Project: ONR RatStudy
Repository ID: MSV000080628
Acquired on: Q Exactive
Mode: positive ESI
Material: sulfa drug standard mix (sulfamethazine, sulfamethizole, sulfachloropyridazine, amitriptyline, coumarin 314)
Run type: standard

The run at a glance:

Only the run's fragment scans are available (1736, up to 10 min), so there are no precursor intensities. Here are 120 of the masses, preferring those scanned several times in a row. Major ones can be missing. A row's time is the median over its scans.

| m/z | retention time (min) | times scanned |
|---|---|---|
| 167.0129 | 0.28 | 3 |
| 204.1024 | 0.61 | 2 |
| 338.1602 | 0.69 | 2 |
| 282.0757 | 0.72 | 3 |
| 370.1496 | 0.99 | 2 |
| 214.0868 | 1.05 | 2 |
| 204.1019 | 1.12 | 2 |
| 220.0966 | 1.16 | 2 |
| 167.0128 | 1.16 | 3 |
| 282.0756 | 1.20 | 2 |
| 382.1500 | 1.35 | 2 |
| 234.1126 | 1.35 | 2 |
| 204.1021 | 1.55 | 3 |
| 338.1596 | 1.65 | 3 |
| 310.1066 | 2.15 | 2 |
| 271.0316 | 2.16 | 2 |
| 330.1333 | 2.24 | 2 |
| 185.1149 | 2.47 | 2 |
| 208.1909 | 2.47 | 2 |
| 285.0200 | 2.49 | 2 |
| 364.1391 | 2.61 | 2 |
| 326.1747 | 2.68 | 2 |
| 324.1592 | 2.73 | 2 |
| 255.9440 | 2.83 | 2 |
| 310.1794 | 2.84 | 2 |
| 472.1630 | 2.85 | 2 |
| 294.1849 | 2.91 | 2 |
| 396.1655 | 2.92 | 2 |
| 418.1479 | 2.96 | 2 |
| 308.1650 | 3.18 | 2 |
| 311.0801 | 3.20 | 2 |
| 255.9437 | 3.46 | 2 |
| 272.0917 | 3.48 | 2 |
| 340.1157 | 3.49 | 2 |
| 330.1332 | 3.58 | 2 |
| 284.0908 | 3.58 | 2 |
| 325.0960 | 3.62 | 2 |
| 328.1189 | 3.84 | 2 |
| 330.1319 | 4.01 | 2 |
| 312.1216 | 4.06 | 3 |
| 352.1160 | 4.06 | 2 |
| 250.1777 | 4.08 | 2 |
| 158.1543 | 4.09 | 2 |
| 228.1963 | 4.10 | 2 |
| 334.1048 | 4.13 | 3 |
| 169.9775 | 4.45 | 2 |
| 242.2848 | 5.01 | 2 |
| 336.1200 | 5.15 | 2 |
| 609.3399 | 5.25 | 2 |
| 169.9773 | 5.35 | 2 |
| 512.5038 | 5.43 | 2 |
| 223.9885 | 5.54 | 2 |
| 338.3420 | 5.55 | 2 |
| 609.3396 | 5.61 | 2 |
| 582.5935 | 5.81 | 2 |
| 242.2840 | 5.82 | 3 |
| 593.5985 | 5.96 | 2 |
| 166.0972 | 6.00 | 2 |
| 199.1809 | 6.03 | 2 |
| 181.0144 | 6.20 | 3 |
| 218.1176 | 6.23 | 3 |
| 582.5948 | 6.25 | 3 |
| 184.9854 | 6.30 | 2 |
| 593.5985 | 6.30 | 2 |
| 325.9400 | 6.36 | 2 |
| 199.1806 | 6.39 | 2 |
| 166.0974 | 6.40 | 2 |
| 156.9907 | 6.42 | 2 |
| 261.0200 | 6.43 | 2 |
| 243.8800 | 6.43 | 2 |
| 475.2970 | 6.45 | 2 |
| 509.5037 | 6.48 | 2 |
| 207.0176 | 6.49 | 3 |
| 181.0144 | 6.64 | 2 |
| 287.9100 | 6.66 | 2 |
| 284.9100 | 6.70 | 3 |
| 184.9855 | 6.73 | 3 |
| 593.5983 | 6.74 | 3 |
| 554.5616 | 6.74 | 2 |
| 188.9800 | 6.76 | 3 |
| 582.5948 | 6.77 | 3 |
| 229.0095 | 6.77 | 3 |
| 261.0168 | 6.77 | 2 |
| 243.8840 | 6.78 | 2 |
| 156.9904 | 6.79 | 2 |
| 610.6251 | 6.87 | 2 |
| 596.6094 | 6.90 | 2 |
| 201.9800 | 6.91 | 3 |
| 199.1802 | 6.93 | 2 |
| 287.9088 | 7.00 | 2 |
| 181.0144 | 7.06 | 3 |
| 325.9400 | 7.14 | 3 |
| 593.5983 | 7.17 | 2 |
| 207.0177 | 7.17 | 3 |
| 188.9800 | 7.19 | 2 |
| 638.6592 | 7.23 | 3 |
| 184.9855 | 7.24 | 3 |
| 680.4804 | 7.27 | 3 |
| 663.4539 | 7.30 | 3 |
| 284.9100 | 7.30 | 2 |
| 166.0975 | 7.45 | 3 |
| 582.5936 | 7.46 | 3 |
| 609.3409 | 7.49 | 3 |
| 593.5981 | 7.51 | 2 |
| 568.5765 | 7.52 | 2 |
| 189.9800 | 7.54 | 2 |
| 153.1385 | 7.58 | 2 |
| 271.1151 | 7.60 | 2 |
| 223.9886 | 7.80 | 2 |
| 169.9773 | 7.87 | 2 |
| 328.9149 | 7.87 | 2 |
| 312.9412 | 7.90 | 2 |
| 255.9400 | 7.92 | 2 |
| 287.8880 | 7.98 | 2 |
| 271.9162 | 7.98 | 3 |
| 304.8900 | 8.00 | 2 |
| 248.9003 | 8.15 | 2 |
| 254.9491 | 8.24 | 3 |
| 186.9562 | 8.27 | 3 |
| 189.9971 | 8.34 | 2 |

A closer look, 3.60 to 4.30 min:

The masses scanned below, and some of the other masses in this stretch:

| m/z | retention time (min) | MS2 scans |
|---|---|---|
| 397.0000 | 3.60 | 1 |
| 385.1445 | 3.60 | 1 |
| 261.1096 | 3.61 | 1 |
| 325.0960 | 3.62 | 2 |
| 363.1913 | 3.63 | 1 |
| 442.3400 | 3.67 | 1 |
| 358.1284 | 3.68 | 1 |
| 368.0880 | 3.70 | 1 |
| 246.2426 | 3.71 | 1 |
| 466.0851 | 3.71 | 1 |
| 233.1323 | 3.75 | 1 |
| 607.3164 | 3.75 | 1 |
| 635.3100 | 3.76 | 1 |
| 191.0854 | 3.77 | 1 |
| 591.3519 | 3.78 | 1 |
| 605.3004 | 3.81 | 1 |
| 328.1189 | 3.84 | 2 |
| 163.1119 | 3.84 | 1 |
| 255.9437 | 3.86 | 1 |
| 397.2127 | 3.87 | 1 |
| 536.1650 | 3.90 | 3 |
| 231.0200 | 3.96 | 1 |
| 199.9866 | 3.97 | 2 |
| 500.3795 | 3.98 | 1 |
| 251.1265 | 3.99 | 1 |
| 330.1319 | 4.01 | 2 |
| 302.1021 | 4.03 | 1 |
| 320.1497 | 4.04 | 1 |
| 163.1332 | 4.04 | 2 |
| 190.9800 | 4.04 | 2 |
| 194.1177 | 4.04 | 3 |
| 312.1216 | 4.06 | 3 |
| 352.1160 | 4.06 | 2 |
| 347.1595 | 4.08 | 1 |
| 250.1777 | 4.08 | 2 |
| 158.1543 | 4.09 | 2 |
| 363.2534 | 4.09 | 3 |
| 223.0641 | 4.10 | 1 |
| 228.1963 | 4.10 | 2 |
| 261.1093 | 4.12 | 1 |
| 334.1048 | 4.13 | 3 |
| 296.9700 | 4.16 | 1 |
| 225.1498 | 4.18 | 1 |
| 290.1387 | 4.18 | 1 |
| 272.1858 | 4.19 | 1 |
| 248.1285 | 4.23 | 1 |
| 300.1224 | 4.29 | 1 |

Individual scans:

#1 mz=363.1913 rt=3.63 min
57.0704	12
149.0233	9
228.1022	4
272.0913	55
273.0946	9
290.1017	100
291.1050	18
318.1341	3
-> Candidate ion formulas, none certain: C19H27N2O5+, score 0.16. Low-mass fragments fit 57.0704 C4H9+.

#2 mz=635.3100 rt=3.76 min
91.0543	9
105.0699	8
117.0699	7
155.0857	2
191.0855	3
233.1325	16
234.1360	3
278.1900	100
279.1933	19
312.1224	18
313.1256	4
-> Low-mass fragments fit 117.0699 C9H9+, 105.0699 C8H9+, 91.0543 C7H7+.

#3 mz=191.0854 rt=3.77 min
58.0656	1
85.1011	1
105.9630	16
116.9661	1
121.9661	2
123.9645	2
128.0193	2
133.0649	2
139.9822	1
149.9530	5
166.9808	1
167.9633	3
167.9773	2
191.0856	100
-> Best ion formula, uncertain: C15H11+. May be an in-source fragment.

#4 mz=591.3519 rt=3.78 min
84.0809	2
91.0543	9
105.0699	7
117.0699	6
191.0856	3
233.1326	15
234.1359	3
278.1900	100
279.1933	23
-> Low-mass fragments fit 117.0699 C9H9+, 105.0699 C8H9+, 91.0543 C7H7+.

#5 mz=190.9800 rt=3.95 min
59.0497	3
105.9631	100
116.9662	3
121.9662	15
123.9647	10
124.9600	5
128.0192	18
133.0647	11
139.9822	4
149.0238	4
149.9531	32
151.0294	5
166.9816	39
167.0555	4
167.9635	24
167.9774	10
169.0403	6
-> Likely inorganic or metal-containing ion.

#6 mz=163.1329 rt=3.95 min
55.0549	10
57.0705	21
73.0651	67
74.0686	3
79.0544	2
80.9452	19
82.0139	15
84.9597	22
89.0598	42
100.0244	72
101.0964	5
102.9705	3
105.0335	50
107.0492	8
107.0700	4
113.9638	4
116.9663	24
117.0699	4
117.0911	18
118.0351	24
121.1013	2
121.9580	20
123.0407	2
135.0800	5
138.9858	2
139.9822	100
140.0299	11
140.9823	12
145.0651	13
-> Ion formula C8H19O3+; adduct and structure open. Some main peaks are unassigned, so the spectrum may be mixed.

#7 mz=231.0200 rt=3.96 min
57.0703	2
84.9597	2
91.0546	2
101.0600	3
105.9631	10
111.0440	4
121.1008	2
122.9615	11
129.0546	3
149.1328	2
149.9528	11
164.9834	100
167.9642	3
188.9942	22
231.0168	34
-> Likely inorganic or metal-containing ion.

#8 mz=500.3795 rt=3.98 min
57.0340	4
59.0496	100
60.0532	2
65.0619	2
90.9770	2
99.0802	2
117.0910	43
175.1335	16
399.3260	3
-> Likely PPG (8), CC(O)COC(C)COC(C)COC(C)COC(C)COC(C)COC(C)COC(C)CO (C24H50O9, [M+NH4]+).
Candidates for C24H50O9 [M+NH4]+, with the chance of each: 72% PPG (8), CC(O)COC(C)COC(C)COC(C)COC(C)COC(C)COC(C)COC(C)CO; 6% CC(O)COC(C)COC(C)COC(C)COCC(C)OCC(C)OCC(C)OCC(C)O; 22% not listed
Peak formulas, by exact mass: 57.0340: C3H5O+; 59.0496: C3H7O+; 117.0910: C6H13O2+; 175.1335: C9H19O3+

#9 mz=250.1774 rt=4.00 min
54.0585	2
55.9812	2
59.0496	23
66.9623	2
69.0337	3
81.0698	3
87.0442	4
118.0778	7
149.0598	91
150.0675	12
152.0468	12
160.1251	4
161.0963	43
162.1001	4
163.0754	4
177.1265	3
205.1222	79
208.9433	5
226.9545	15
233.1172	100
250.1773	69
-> Ion formula C13H25NNaO2+; adduct and structure open. This ion alone may not settle the call. Some main peaks are unassigned, so the spectrum may be mixed.

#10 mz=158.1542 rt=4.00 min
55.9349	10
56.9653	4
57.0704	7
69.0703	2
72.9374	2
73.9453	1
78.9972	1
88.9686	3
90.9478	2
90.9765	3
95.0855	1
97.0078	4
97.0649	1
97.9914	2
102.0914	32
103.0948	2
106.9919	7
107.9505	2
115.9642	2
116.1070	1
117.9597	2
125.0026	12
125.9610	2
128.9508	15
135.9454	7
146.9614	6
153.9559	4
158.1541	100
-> C9H20NO+; most likely C9H19NO as [M+H]+. No structure assigned.

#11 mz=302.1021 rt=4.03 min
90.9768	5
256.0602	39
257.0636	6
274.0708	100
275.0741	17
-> Best ion formula, uncertain: C16H16NO5+.
Candidates for C16H15NO5 [M+H]+, with the chance of each: 7% CCOC(=O)c1cn2c(cc1=O)-c1cc(O)c(O)cc1CC2; 7% CCOC(=O)c1cn2c3c(cc(OC)cc3c1=O)C(=O)CC2; 86% not listed
Peak formulas, by exact mass: 256.0602: C14H10NO4+ (loss of C2H6O); 274.0708: C14H12NO5+ (loss of C2H4)

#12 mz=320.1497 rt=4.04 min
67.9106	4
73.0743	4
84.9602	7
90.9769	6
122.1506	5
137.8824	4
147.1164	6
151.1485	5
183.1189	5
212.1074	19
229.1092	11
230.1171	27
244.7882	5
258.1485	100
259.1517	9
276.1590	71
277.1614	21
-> Best ion formula, uncertain: C17H22NO5+.
Peak formulas, by exact mass: 147.1164: C11H15+ (loss of C6H7NO5); 151.1485: C11H19+ (loss of C6H3NO5); 212.1074: C14H14NO+ (loss of C3H8O4); 229.1092: C14H15NO2+•; 230.1171: C14H16NO2+ (loss of C3H6O3); 258.1485: C16H20NO2+ (loss of CH2O3); 276.1590: C16H22NO3+ (loss of CO2)

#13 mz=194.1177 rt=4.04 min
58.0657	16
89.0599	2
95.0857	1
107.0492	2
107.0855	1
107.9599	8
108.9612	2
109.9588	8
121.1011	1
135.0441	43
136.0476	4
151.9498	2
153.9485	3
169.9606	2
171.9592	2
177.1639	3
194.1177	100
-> C11H16NO2+; most likely C11H15NO2 as [M+H]+. No structure assigned.
Peak formulas, by exact mass: 58.0657: C3H8N+ (loss of C8H8O2); 107.0492: C7H7O+ (loss of C4H9NO); 135.0441: C8H7O2+ (loss of C3H9N); 194.1177: C11H16NO2+ precursor

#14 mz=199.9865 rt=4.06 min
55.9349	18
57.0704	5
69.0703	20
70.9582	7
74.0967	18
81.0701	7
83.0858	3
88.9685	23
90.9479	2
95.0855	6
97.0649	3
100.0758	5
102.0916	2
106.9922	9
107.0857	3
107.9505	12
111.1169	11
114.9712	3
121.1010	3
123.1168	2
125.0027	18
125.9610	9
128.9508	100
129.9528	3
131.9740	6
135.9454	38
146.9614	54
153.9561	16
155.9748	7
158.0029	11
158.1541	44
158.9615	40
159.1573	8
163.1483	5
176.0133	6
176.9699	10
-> Reads as iron adduct ion (FeC5H8N2O3+).

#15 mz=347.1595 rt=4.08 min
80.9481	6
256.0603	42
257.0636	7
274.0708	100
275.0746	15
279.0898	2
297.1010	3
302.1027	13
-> Candidate ion formulas, none certain: C18H23N2O5+, score 0.22. Mass differences fit C2H7N to 302.1027.

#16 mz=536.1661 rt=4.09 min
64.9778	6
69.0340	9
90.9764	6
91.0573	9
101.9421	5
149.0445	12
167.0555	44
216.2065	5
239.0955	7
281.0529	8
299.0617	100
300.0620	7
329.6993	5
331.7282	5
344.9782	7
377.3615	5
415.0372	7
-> Likely siloxane background ion.

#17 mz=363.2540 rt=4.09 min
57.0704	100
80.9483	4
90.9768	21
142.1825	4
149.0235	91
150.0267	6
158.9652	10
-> Tentatively Diheptyl phthalate, CCCCCCCOC(=O)c1ccccc1C(=O)OCCCCCCC or a related isomer (C22H34O4, [M+H]+).
Peak formulas, by exact mass: 57.0704: C4H9+; 149.0235: C8H5O3+

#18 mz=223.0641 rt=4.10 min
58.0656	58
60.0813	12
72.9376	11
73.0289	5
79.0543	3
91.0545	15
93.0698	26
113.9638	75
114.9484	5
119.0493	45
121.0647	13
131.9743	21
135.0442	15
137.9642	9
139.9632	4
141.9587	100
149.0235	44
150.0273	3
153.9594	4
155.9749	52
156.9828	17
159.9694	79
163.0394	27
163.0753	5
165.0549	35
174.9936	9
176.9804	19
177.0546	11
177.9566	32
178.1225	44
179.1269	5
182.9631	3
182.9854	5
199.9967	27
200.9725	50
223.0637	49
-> Likely inorganic or metal-containing ion. A better scan would help confirm this.

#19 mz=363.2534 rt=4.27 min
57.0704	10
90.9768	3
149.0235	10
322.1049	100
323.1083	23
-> C22H35O4+; most likely C22H34O4 as [M+H]+. No structure assigned. Some main peaks are unassigned, so the spectrum may be mixed.

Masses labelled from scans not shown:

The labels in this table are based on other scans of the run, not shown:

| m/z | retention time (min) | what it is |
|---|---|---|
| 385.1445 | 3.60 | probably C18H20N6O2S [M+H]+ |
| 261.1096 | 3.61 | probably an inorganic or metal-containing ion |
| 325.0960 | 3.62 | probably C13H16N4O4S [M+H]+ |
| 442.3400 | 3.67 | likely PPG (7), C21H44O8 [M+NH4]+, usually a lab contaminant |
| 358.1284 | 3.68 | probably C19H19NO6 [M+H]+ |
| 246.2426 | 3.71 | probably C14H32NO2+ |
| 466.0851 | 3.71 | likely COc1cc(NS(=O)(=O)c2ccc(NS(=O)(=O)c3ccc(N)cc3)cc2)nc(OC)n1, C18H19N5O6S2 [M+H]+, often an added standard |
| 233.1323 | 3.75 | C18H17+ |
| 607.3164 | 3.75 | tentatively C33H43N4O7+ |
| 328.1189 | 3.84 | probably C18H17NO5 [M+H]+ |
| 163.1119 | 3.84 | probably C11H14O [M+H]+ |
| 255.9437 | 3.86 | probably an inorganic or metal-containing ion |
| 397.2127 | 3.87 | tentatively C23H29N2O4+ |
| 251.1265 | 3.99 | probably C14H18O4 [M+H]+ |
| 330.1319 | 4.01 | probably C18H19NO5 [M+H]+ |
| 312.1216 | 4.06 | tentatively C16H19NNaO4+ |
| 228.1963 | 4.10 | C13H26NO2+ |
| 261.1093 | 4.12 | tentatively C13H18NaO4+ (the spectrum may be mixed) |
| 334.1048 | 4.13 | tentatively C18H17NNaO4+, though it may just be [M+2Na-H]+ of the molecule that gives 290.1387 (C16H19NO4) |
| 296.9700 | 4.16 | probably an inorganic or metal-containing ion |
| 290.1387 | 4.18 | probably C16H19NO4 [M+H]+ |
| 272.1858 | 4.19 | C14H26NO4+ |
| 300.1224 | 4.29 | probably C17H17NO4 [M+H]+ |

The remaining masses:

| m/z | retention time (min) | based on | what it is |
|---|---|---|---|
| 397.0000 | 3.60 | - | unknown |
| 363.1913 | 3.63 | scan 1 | unknown |
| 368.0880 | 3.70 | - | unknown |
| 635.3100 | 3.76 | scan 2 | unknown |
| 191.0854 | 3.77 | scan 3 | tentatively C15H11+ |
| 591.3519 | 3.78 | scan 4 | unknown |
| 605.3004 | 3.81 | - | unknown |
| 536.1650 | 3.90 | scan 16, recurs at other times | probably a siloxane background ion (perhaps background, or a peak's tail) |
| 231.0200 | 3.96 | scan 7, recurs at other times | probably an inorganic or metal-containing ion (perhaps background, or a peak's tail) |
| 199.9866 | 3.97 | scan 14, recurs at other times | probably an iron adduct ion (perhaps background, or a peak's tail) |
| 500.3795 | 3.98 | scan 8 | likely PPG (8), C24H50O9 [M+NH4]+, usually a lab contaminant |
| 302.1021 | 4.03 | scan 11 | tentatively C16H16NO5+ |
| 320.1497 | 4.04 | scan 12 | tentatively C17H22NO5+ |
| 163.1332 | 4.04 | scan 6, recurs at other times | probably C8H19O3+ (the spectrum may be mixed) (perhaps background, or a peak's tail) |
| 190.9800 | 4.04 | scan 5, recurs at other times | probably an inorganic or metal-containing ion (perhaps background, or a peak's tail) |
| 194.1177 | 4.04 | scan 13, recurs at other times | probably C11H15NO2 [M+H]+ (perhaps background, or a peak's tail) |
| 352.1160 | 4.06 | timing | probably [M+Na]+ of the molecule that gives 330.1319 (C18H19NO5) |
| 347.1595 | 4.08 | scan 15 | unknown |
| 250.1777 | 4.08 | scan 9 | probably C13H25NNaO2+ (the spectrum may be mixed) |
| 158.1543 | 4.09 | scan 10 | probably C9H19NO [M+H]+ |
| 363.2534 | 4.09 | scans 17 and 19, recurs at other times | tentatively Diheptyl phthalate or an isomer, C22H34O4 [M+H]+, usually a lab contaminant (perhaps background, or a peak's tail) |
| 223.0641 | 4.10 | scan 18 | probably an inorganic or metal-containing ion |
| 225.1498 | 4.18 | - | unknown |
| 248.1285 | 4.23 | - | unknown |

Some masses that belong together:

- At 4.01 min, 2 masses probably come from one molecule, C18H19NO5: 330.1319 [M+H]+ and 352.1160 [M+Na]+.